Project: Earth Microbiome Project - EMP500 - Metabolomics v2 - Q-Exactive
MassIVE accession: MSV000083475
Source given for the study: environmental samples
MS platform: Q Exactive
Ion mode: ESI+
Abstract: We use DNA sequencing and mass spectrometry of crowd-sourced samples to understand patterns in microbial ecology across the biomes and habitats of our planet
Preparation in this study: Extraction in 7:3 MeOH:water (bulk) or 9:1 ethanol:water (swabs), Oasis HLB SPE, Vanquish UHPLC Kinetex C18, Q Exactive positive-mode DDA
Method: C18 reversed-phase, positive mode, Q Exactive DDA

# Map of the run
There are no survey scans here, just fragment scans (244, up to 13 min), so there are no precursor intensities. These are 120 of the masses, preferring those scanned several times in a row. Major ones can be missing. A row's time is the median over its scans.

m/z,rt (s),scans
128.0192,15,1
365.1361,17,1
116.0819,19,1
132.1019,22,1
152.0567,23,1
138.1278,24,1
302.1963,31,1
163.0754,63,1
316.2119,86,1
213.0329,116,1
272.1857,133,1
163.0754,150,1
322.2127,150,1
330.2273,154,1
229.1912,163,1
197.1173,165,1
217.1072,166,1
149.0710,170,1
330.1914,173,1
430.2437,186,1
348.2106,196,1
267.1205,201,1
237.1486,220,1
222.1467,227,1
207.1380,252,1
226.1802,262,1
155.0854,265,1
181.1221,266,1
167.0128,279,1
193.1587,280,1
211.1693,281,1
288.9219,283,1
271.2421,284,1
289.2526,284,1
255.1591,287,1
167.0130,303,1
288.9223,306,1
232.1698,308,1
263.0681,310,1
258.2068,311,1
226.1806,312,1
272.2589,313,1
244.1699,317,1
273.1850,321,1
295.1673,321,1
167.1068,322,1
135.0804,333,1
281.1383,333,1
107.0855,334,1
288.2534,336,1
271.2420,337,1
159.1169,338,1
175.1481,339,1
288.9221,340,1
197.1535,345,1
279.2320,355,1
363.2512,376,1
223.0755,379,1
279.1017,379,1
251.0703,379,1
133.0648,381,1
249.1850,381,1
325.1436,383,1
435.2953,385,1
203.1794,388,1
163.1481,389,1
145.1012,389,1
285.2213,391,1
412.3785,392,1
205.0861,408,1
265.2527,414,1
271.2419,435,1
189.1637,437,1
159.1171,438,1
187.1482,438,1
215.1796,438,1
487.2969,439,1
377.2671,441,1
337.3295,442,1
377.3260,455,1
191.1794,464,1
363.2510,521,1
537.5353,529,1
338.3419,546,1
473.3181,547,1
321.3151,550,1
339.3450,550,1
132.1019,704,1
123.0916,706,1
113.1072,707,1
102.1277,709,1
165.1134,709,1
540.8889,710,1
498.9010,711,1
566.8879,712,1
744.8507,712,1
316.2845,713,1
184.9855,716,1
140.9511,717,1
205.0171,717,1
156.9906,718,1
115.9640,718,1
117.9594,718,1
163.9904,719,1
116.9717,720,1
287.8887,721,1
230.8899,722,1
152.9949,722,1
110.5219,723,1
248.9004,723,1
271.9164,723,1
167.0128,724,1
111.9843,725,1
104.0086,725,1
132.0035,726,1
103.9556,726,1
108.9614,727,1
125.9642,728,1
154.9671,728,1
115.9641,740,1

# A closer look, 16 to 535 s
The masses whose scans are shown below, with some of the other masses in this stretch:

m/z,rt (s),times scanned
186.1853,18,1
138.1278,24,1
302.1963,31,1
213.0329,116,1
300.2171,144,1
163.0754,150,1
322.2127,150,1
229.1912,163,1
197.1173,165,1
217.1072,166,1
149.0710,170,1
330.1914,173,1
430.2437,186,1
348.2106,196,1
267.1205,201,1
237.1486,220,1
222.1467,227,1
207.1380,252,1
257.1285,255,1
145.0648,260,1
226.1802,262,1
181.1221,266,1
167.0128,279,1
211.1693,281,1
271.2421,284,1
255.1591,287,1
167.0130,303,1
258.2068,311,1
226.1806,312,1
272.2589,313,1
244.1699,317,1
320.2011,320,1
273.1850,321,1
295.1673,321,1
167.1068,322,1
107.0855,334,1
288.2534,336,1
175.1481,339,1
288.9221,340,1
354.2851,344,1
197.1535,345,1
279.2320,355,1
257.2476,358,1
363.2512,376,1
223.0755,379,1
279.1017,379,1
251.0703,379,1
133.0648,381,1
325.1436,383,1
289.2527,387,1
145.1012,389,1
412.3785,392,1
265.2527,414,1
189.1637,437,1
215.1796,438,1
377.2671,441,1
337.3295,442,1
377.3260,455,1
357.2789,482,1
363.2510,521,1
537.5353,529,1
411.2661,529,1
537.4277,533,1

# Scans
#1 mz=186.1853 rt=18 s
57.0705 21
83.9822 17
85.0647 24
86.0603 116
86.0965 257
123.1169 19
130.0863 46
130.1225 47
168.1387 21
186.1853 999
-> Mass differences fit C4H8 to 130.1225. Assigned product ions: 130.1225 C7H16NO+, 86.0965 C5H12N+, 86.0603 C4H8NO+. Ion C11H24NO+, likely [M+H]+ of C11H23NO; structure open. Likely class: Piperidines.
Chance of each structure for C11H23NO [M+H]+: 1-ethyl-2,2,6,6-tetramethylpiperidin-4-ol, CCN1C(C)(C)CC(O)CC1(C)C, p=0.46 | none of these, p=0.54

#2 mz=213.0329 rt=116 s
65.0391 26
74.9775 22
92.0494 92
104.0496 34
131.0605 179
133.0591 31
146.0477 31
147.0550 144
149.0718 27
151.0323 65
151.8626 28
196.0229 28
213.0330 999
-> Assigned ions: 151.0323 C7H7N2S+, 149.0718 C8H9N2O+, 147.0550 C8H7N2O+, 131.0605 C8H7N2+, 104.0496 C7H6N+, 92.0494 C6H6N+. Ion C8H9N2O3S+, likely [M+H]+ of C8H8N2O3S; structure open.
Chance of each structure for C8H8N2O3S [M+H]+: 1-methylbenzimidazole-2-sulfonic acid, Cn1c(S(=O)(=O)O)nc2ccccc21, p=0.07 | 6-methyl-1H-benzimidazole-2-sulfonic acid, Cc1ccc2nc(S(=O)(=O)O)[nH]c2c1, p=0.06 | none of these, p=0.87

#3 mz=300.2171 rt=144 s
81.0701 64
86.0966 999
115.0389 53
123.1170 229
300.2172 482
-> Fragments: 123.1170 C9H15+, 86.0966 C5H12N+. Ion C16H30NO4+, likely [M+H]+ of C16H29NO4; structure open.
Chance of each structure for C16H29NO4 [M+H]+: CCN1C(C)(C)CC(OC(=O)CCC(=O)OC)CC1(C)C, p=0.31 | CCN1C(C)(C)CC(OC(=O)CCCC(=O)O)CC1(C)C (in silico), p=0.10 | none of these, p=0.59

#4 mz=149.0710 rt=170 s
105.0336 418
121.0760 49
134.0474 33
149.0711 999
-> Peaks explained: 121.0760 C7H9N2+, 105.0336 C7H5O+. Ion C8H9N2O+, likely [M+H]+ of C8H8N2O; structure open.
Chance of each structure for C8H8N2O [M+H]+: 5-methyl-1,3-dihydrobenzimidazol-2-one, Cc1ccc2[nH]c(=O)[nH]c2c1, p=0.28 | 4-methyl-1,3-dihydrobenzimidazol-2-one, Cc1cccc2[nH]c(=O)[nH]c12, p=0.05 | none of these, p=0.67

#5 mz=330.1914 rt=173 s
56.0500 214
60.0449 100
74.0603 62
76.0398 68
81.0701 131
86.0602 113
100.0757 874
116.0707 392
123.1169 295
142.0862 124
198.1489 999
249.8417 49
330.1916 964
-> Assigned product ions: 198.1489 C11H20NO2+, 123.1169 C9H15+, 116.0707 C5H10NO2+, 100.0757 C5H10NO+, 81.0701 C6H9+, 56.0500 C3H6N+. Ion formula C16H28NO6+; adduct and structure open.

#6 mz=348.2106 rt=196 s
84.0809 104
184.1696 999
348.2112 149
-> Ion C19H30N3OS+, likely [M+H]+ of C19H29N3OS; structure open. This scan alone may not settle the call.

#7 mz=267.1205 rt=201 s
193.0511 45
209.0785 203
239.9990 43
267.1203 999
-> Tentative composition C12H20NaO5+.
Chance of each structure for C12H20O5 [M+Na]+: CC1(C)OCC(C2OC2C2COC(C)(C)O2)O1, p=0.07 | CC1OC2OC(C)(C)OC2C2OC(C)(C)OC12, p=0.03 | none of these, p=0.90

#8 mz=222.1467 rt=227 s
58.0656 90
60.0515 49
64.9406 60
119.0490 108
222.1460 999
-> Ion formula C11H21NNaO2+; adduct and structure open. Another ion of the same compound would help confirm this.

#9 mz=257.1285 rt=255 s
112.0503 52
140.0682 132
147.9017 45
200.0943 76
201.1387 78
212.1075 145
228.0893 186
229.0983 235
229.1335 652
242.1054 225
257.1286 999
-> Assigned product ions: 229.1335 C14H17N2O+, 212.1075 C14H14NO+, 201.1387 C13H17N2+. Ion formula C15H17N2O2+; adduct and structure open.

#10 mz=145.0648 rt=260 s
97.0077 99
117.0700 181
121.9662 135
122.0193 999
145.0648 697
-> Mass differences fit CO to 117.0700. Ion formula C10H9O+; adduct and structure open. May be an in-source fragment. Much of the strong signal is not assigned to this ion.

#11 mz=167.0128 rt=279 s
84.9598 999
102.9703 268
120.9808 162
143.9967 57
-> Reads as inorganic or metal-containing ion.

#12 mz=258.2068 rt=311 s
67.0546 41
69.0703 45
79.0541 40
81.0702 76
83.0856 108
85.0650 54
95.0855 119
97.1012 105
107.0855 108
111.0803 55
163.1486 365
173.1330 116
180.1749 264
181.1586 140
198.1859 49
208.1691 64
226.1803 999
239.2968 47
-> Assigned product ions: 226.1803 C13H24NO2+, 180.1749 C12H22N+, 163.1486 C12H19+. Ion C14H28NO3+, likely [M+H]+ of C14H27NO3; structure open. Likely class: Fatty Acyls.
Chance of each structure for C14H27NO3 [M+H]+: COC(=O)CCCCCCCCCCCC(N)=O (in silico), p=0.09 | 14-amino-14-oxotetradecanoic acid, NC(=O)CCCCCCCCCCCCC(=O)O (in silico), p=0.03 | none of these, p=0.88

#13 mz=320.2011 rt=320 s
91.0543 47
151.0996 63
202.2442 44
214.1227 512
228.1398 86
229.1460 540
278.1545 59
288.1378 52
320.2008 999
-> Fragments: 278.1545 C19H20NO+, 214.1227 C14H16NO+, 91.0543 C7H7+. Ion C22H26NO+, likely [M+H]+ of C22H25NO; structure open.

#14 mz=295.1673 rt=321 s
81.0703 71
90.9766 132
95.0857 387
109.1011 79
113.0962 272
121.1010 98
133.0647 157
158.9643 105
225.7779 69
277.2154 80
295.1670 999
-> Ion formula C18H24NaO2+; adduct and structure open. Another ion of the same compound would help confirm this.

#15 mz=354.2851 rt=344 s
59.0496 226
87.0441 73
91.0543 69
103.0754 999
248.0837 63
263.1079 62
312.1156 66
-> Fragments: 103.0754 C5H11O2+, 91.0543 C7H7+, 87.0441 C4H7O2+, 59.0496 C3H7O+. Ion C17H40NO6+, likely [M+NH4]+ of C17H36O6; structure open.
Chance of each structure for C17H36O6 [M+NH4]+: CCCCOCCOCCOCOCCOCCOCCCC, p=0.42 | none of these, p=0.58

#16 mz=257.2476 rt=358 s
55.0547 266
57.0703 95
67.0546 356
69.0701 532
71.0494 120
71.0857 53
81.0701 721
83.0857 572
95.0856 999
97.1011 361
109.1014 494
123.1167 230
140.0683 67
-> Fragments: 95.0856 C7H11+, 81.0701 C6H9+. Ion formula C16H33O2+; adduct and structure open. Likely class: Fatty Acyls.
Chance of each structure for C16H32O2 [M+H]+: 16-hydroxyhexadecan-2-one, CC(=O)CCCCCCCCCCCCCCO, p=0.09 | OCCCCCCC=CCCCCCCCCO (in silico), p=0.08 | none of these, p=0.83

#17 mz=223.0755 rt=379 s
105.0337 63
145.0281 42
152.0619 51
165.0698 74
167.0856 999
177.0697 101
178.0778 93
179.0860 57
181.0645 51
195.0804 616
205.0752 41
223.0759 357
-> Assigned product ions: 195.0804 C14H11O+, 177.0697 C14H9+, 167.0856 C13H11+, 165.0698 C13H9+. Ion formula C15H11O2+; adduct and structure open.

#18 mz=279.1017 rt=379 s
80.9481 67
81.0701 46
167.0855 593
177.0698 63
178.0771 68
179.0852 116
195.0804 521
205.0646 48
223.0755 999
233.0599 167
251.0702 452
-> Ion formula C18H15O3+; adduct and structure open.

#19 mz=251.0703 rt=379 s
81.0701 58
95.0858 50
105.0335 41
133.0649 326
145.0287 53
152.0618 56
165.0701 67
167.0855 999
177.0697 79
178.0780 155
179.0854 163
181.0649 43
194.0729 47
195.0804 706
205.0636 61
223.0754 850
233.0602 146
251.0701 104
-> Assigned ions: 233.0602 C16H9O2+, 223.0754 C15H11O2+, 195.0804 C14H11O+, 179.0854 C14H11+, 177.0697 C14H9+, 167.0855 C13H11+. Ion formula C16H11O3+; adduct and structure open.

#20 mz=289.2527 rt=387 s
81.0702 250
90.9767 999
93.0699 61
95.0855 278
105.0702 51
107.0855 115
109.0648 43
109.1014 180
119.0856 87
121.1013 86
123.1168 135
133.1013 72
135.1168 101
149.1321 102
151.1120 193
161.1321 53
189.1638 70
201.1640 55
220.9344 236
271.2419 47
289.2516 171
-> Assigned ions: 95.0855 C7H11+, 81.0702 C6H9+. Ion formula C20H33O+; adduct and structure open.

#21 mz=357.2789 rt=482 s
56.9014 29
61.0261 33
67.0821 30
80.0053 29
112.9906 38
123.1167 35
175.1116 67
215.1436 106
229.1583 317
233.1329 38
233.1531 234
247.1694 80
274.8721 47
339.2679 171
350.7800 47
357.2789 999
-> Peaks explained: 339.2679 C24H35O+, 233.1531 C15H21O2+, 229.1583 C16H21O+. Ion formula C24H37O2+; adduct and structure open.

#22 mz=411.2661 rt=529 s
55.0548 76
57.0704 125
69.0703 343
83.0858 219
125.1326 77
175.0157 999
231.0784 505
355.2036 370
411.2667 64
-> Mass differences fit C4H8 to 355.2036. Tentative composition C25H40KO2+. Another ion of the same compound would help confirm this.

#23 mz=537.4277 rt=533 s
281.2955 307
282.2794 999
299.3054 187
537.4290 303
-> Tentative formulas, best first: C31H57N2O5+, score 0.10.

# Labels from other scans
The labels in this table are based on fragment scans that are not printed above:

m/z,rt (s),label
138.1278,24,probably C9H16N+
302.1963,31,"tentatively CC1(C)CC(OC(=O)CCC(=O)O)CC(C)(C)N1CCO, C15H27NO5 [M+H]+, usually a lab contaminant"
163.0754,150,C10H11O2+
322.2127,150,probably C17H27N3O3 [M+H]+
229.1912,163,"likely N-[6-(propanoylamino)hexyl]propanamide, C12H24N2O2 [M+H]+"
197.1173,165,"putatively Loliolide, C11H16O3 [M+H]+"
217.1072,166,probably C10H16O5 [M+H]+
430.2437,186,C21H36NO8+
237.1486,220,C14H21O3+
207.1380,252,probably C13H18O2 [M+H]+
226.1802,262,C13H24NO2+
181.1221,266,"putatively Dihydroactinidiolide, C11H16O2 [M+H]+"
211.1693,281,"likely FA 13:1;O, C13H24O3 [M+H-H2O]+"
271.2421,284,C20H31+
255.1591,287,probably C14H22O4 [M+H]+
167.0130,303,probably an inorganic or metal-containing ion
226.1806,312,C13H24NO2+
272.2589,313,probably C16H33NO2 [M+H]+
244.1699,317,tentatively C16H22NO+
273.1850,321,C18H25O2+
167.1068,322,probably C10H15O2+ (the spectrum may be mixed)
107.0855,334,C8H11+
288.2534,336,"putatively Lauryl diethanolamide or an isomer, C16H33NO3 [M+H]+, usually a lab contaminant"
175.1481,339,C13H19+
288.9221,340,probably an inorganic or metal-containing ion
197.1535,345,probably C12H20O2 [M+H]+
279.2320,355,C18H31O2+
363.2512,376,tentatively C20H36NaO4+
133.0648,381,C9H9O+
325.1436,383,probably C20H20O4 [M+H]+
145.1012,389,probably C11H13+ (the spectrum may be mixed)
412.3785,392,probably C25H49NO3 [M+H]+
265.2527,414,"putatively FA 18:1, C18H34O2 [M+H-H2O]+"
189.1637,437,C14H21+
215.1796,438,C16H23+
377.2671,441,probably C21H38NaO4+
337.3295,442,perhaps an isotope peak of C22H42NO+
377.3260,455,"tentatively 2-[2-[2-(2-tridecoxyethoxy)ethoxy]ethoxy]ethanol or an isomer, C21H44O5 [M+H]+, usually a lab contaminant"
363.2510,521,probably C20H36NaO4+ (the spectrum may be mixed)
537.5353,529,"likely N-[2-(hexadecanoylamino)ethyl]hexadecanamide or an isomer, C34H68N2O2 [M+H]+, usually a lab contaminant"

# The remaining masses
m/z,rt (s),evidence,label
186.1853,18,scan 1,probably C11H23NO [M+H]+
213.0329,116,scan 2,probably C8H8N2O3S [M+H]+
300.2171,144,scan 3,probably C16H29NO4 [M+H]+
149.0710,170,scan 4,probably C8H8N2O [M+H]+
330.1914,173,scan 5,C16H28NO6+
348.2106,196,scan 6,probably C19H29N3OS [M+H]+
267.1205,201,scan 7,tentatively C12H20NaO5+
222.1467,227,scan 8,probably C11H21NNaO2+
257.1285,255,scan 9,C15H17N2O2+
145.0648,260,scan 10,probably C10H9O+ (the spectrum may be mixed)
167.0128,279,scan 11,probably an inorganic or metal-containing ion
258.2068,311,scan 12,probably C14H27NO3 [M+H]+
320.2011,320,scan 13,probably C22H25NO [M+H]+
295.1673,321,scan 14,probably C18H24NaO2+
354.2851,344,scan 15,probably C17H36O6 [M+NH4]+
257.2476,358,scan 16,C16H33O2+
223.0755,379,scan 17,C15H11O2+
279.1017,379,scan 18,C18H15O3+
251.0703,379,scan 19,C16H11O3+
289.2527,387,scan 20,C20H33O+
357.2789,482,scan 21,C24H37O2+
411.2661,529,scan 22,tentatively C25H40KO2+
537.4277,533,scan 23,unlabelled